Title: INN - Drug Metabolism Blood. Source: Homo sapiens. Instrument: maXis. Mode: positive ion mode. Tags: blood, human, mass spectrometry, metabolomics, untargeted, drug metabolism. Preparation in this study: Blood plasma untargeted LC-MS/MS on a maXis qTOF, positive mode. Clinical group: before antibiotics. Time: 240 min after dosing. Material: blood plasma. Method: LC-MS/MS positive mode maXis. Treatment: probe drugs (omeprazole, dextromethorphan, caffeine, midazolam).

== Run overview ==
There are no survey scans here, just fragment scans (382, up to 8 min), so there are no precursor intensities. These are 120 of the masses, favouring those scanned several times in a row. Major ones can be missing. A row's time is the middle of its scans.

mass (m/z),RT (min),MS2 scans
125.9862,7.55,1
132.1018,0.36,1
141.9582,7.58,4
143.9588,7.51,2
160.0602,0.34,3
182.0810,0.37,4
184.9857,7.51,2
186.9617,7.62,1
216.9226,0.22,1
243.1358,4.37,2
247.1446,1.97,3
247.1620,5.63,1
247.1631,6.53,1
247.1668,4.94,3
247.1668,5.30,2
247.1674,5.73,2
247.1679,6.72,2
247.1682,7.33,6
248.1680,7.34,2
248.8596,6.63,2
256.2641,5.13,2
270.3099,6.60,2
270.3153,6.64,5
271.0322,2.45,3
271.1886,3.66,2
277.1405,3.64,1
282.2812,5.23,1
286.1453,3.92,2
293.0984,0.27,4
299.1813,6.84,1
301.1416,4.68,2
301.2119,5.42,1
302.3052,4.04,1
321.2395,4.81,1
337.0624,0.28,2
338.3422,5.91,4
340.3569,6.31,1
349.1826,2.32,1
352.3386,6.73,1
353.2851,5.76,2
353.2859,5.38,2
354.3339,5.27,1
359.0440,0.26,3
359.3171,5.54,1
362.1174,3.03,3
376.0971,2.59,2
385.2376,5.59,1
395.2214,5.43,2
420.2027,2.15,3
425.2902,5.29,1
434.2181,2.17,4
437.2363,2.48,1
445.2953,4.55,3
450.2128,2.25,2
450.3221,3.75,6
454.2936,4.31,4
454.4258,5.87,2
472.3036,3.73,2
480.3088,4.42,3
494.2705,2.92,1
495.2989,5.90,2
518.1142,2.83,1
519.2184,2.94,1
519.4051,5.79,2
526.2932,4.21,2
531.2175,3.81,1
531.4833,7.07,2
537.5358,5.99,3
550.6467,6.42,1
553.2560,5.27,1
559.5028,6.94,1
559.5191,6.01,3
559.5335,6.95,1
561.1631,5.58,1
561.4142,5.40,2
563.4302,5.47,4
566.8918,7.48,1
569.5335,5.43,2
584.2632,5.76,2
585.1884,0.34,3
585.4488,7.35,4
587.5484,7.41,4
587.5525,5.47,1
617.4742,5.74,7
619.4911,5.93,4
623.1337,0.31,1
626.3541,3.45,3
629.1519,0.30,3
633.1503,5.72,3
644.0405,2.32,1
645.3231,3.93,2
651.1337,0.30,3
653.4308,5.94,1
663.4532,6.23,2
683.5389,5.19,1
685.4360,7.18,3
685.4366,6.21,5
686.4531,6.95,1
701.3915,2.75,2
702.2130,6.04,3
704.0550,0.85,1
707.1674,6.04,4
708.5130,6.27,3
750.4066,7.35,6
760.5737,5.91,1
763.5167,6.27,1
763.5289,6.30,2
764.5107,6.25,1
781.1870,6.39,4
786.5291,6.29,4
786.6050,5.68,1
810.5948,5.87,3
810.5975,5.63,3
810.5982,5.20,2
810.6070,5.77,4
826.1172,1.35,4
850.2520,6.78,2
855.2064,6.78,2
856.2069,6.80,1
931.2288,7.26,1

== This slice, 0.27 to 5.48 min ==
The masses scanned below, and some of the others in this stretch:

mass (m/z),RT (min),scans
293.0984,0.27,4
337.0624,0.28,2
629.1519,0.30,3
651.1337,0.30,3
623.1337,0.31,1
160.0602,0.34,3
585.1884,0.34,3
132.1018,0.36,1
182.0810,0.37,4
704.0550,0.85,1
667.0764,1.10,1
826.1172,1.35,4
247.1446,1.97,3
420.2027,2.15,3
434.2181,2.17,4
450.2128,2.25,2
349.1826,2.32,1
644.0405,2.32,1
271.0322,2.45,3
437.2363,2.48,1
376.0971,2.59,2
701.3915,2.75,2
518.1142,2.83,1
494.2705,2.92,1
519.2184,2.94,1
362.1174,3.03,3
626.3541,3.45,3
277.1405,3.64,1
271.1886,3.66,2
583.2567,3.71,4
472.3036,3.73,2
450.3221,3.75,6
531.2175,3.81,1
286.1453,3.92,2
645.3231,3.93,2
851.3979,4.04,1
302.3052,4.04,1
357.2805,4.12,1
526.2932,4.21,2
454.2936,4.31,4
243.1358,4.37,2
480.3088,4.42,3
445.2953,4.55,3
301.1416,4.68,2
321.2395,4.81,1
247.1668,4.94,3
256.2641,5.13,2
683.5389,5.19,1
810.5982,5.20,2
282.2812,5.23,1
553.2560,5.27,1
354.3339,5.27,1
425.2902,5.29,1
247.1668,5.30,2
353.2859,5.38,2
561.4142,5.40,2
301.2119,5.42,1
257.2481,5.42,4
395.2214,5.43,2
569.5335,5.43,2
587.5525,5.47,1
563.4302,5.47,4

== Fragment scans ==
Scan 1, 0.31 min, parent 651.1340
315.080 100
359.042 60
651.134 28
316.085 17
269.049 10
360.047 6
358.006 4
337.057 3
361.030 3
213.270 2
Formula candidates: C30H28NaO15+ 0.14.

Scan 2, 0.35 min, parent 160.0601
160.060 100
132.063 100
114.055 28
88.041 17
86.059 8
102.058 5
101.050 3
The ion is C6H10NO4+. A better scan would help confirm this.

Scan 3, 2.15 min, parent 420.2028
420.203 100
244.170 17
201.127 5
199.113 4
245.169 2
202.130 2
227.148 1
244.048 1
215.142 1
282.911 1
[M+H]+ of C22H29NO7; a weak lead is O=C(O)C1OC(Oc2ccc3c(c2)C24CCCCC2C(C3)NCC4)C(O)C(O)C1O or something close to it. A better scan would help confirm this.
Peak formulas, by exact mass:
420.203 C22H30NO7+ precursor
244.170 C16H22NO+
244.048 C9H10NO7+
215.142 C15H19O+
201.127 C14H17O+
199.113 C14H15O+

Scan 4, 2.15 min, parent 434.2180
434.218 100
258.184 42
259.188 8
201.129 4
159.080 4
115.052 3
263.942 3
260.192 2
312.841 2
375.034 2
[M+H]+ of C23H31NO7; a weak lead is dextrorphan O-glucuronide, CN1CCC23CCCCC2C1Cc1ccc(OC2OC(C(=O)O)C(O)C(O)C2O)cc13 or something close to it. Class: Morphinans.
Peak formulas, by exact mass:
434.218 C23H32NO7+ precursor
258.184 C17H24NO+
201.129 C14H17O+
159.080 C11H11O+

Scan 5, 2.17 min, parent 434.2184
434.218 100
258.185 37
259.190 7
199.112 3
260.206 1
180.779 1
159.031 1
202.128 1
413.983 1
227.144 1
[M+H]+ of C23H31NO7; a weak lead is dextrorphan O-glucuronide, CN1CCC23CCCCC2C1Cc1ccc(OC2OC(C(=O)O)C(O)C(O)C2O)cc13 or something close to it.
Peak formulas, by exact mass:
434.218 C23H32NO7+ precursor
258.185 C17H24NO+
199.112 C14H15O+

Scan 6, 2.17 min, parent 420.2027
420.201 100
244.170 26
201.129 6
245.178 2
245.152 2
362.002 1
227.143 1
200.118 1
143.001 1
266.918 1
[M+H]+ of C22H29NO7; a weak lead is O=C(O)C1OC(Oc2ccc3c(c2)C24CCCCC2C(C3)NCC4)C(O)C(O)C1O or something close to it. Class: Morphinans.
Peak formulas, by exact mass:
420.201 C22H30NO7+ precursor
245.152 C16H21O2+
244.170 C16H22NO+
227.143 C16H19O+
201.129 C14H17O+

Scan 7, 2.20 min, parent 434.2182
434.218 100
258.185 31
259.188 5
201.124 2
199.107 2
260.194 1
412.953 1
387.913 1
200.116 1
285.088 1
Best ion formula, uncertain: C23H32NO7+. A better scan would help confirm this.
Structure candidates for C23H31NO7 [M+H]+, most likely first:
24% dextrorphan O-glucuronide, CN1CCC23CCCCC2C1Cc1ccc(OC2OC(C(=O)O)C(O)C(O)C2O)cc13
3% CN1CCC23CCC1CC2CCc1ccc(OC2OC(C(=O)O)C(O)C(O)C2O)cc13
73% something else
Peak formulas, by exact mass:
434.218 C23H32NO7+ precursor
258.185 C17H24NO+

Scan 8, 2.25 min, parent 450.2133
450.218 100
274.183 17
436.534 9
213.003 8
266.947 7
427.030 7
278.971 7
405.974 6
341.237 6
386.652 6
Best ion formula, uncertain: C23H32NO8+. A better scan would help confirm this.

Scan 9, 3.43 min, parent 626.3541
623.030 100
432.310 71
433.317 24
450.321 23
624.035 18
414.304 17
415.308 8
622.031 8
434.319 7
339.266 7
C32H52NO11+; most likely C32H51NO11 as [M+H]+. No structure assigned. Class: Steroids and steroid derivatives.
Structure candidates for C32H51NO11 [M+H]+, most likely first:
24% Glycochenodeoxycholic acid 3-glucuronide, CC(CCC(=O)NCC(=O)O)C1CCC2C3C(O)CC4CC(OC5OC(C(=O)O)C(O)C(O)C5O)CCC4(C)C3CCC12C
5% CC(CCC(=O)NCC(=O)O)C1CCC2C3CCC4CC(OC5OC(C(=O)O)C(O)C(O)C5O)CCC4(C)C3CC(O)C12C (in silico)
71% something else
Peak formulas, by exact mass:
450.321 C26H44NO5+
433.317 C23H45O7+
432.310 C26H42NO4+
415.308 C23H43O6+
414.304 C26H40NO3+
339.266 C24H35O+

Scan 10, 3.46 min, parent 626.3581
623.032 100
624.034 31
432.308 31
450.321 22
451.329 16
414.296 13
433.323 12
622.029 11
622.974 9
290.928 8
Best ion formula, uncertain: C32H52NO11+. A better scan would help confirm this. Much of the strong signal is not assigned to this ion.

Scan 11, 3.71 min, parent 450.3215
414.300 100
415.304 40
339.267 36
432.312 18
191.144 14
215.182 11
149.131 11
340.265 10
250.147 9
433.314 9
C26H44NO5+; most likely C26H43NO5 as [M+H]+. No structure assigned. Class: Steroids and steroid derivatives.
Peak formulas, by exact mass:
432.312 C26H42NO4+
414.300 C26H40NO3+
340.265 C23H34NO+
339.267 C24H35O+
191.144 C13H19O+
149.131 C11H17+

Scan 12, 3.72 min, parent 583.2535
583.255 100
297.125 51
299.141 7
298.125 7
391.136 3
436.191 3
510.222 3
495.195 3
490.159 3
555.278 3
Best ion formula, uncertain: C33H35N4O6+.
Structure candidates for C33H34N4O6 [M+H]+, most likely first:
8% C=CC1=C(C)C(=O)NC1=Cc1[nH]c(Cc2[nH]c3c(c2CCC(=O)O)C(C)C2=C(C=C)C(=O)NC2=C3)c(CCC(=O)O)c1C
5% C=CC1=C(C)C2=Cc3[nH]c(c(CCC(=O)O)c3C)C=C3N=C(C=C4NC(O)(OC1=N2)C(C)=C4C=C)C(C)=C3CCC(=O)O
87% something else
Peak formulas, by exact mass:
583.255 C33H35N4O6+ precursor
510.222 C32H32NO5+
495.195 C30H27N2O5+
490.159 C31H24NO5+
298.125 C21H16NO+

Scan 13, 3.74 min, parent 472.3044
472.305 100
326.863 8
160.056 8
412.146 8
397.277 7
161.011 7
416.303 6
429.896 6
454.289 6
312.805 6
Elutes with scan 11, and the two masses fit one molecule, C26H43NO5, as [M+H]+ there and [M+Na]+ here. So this ion is probably C26H43NNaO5+.

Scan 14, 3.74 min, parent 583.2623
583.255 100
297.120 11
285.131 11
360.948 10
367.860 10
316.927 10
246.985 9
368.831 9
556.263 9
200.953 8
Best ion formula, uncertain: C33H35N4O6+. A better scan would help confirm this.

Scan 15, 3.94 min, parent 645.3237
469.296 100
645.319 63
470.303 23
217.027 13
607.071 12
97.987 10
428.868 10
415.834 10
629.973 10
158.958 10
Best ion formula, uncertain: C33H50NaO11+. A better scan would help confirm this.

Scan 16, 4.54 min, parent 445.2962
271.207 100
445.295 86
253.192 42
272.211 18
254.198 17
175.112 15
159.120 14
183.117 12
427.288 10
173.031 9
Best ion formula, uncertain: C27H41O5+. Class: Steroids and steroid derivatives.
Structure candidates for C27H40O5 [M+H]+, most likely first:
15% CC12CCC3C(CC=C4CC(OC(=O)CCCCCCC(=O)O)CCC43C)C1CCC2=O
85% something else
Peak formulas, by exact mass:
445.295 C27H41O5+ precursor
427.288 C27H39O4+
271.207 C19H27O+
253.192 C19H25+
183.117 C14H15+
175.112 C12H15O+

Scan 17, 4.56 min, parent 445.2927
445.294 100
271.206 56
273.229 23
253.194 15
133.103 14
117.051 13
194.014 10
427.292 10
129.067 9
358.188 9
Best ion formula, uncertain: C27H41O5+. A better scan would help confirm this.

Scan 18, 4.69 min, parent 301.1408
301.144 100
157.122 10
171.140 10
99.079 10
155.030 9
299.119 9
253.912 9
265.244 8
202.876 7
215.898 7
Best ion formula, uncertain: C16H22NaO4+. A better scan would help confirm this.

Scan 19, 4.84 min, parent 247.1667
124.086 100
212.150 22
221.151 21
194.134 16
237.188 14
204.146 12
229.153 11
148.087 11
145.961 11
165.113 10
Best ion formula, uncertain: C12H19N6+. A better scan would help confirm this.
Peak formulas, by exact mass:
221.151 C10H17N6+
165.113 C8H13N4+
148.087 C8H10N3+
124.086 C6H10N3+

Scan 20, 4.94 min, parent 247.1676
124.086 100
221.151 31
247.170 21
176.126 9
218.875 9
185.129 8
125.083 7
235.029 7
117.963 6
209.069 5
Best ion formula, uncertain: C12H19N6+. A better scan would help confirm this.
Peak formulas, by exact mass:
247.170 C12H19N6+ precursor
221.151 C10H17N6+
125.083 C5H9N4+
124.086 C6H10N3+

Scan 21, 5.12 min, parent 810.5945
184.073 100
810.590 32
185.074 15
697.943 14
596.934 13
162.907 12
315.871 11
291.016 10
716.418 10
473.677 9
Best ion formula, uncertain: C46H85NO8P+.
Peak formulas, by exact mass:
184.073 C5H15NO4P+

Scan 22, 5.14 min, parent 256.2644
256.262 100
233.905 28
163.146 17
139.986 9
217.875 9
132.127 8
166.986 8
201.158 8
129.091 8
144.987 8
Best ion formula, uncertain: C16H34NO+. A better scan would help confirm this.

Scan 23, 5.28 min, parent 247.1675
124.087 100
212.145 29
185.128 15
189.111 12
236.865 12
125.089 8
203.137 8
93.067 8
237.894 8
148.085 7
Best ion formula, uncertain: C12H19N6+. A better scan would help confirm this.
Peak formulas, by exact mass:
148.085 C8H10N3+
124.087 C6H10N3+

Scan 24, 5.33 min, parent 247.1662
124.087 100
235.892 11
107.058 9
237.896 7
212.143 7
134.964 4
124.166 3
Best ion formula, uncertain: C12H19N6+. A better scan would help confirm this.
Peak formulas, by exact mass:
124.087 C6H10N3+

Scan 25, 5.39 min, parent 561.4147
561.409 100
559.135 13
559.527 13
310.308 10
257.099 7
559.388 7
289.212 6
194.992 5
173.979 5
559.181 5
Best ion formula, uncertain: C32H58NaO6+. A better scan would help confirm this.

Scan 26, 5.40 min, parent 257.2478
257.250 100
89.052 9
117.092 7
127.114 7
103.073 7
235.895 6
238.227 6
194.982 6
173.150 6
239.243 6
The ion is C16H33O2+. A better scan would help confirm this.

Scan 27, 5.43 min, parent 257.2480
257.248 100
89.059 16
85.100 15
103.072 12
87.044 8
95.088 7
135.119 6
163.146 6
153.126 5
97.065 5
The ion is C16H33O2+.

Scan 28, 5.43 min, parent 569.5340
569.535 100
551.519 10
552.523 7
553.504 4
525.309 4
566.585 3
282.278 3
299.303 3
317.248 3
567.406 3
Losses from the precursor: H2O to 551.519. Formula candidates: C39H69O2+ 0.18.

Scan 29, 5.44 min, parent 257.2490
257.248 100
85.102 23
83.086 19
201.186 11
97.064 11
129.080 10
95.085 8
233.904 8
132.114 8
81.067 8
C16H33O2+; most likely C16H32O2 as [M+H]+. No structure assigned.
Peak formulas, by exact mass:
257.248 C16H33O2+ precursor
201.186 C12H25O2+
97.064 C6H9O+
95.085 C7H11+
85.102 C6H13+
83.086 C6H11+

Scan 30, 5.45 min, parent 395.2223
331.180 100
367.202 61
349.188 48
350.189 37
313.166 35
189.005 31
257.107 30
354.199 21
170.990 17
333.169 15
Formula candidates: C17H35N2O6S+ 0.11.

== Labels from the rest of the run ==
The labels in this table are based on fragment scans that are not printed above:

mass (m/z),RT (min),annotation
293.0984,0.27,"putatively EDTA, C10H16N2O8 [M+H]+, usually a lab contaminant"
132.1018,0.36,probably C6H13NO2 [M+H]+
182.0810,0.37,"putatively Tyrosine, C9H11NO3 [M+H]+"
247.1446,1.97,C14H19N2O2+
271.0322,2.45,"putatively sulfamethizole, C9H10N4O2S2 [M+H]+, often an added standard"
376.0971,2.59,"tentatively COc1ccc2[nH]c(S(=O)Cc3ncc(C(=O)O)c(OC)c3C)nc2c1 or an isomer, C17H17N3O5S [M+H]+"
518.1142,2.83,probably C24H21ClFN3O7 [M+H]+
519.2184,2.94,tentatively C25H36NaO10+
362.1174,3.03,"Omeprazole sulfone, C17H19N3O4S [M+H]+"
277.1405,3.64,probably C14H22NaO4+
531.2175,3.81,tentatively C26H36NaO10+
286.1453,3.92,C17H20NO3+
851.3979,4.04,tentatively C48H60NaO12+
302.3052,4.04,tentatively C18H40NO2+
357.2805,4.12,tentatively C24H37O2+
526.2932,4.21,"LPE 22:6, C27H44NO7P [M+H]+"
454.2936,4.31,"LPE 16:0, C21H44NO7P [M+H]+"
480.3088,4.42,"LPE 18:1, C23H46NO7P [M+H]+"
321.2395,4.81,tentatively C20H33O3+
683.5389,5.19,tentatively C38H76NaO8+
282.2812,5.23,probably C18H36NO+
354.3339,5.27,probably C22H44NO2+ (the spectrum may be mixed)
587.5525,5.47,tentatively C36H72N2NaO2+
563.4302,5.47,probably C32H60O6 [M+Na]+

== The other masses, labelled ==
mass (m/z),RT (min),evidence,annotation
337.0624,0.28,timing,"probably [M+2Na-H]+ of the molecule that gives 293.0984 (putatively EDTA), usually a lab contaminant"
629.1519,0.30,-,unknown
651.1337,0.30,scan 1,unknown
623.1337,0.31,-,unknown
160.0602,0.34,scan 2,probably C6H10NO4+
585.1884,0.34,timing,"probably [2M+H]+ of the molecule that gives 293.0984 (putatively EDTA), usually a lab contaminant"
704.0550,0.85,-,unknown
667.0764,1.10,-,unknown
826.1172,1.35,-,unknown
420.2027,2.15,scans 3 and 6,"tentatively O=C(O)C1OC(Oc2ccc3c(c2)C24CCCCC2C(C3)NCC4)C(O)C(O)C1O or an isomer, C22H29NO7 [M+H]+"
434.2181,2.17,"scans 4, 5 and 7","tentatively dextrorphan O-glucuronide or an isomer, C23H31NO7 [M+H]+"
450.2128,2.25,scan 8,tentatively C23H32NO8+
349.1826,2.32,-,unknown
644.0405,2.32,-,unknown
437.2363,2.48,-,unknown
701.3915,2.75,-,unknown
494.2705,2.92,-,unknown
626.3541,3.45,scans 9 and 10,probably C32H51NO11 [M+H]+
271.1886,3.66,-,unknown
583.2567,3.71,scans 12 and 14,tentatively C33H35N4O6+
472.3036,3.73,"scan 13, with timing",probably [M+Na]+ of the molecule that gives 450.3221 (C26H43NO5)
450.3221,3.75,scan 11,probably C26H43NO5 [M+H]+
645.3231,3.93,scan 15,tentatively C33H50NaO11+
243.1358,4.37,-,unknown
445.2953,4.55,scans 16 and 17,tentatively C27H41O5+
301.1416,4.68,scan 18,tentatively C16H22NaO4+
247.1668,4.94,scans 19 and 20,tentatively C12H19N6+
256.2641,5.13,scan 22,tentatively C16H34NO+
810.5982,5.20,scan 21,tentatively C46H85NO8P+
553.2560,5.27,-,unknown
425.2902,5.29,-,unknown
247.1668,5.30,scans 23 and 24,tentatively C12H19N6+
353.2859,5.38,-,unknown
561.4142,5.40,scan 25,tentatively C32H58NaO6+
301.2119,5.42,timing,probably [M+2Na-H]+ of the molecule that gives 257.2481 (C16H32O2)
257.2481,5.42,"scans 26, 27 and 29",probably C16H32O2 [M+H]+
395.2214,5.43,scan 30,unknown
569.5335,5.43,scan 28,unknown

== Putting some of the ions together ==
- At 0.27 min, 3 masses probably come from one molecule, putatively EDTA (C10H16N2O8), usually a lab contaminant: 293.0984 [M+H]+, 337.0624 [M+2Na-H]+ and 585.1884 [2M+H]+.
- At 3.75 min, 2 masses probably come from one molecule, C26H43NO5: 450.3221 [M+H]+ and 472.3036 [M+Na]+.
- At 5.42 min, 2 masses probably come from one molecule, C16H32O2: 257.2481 [M+H]+ and 301.2119 [M+2Na-H]+.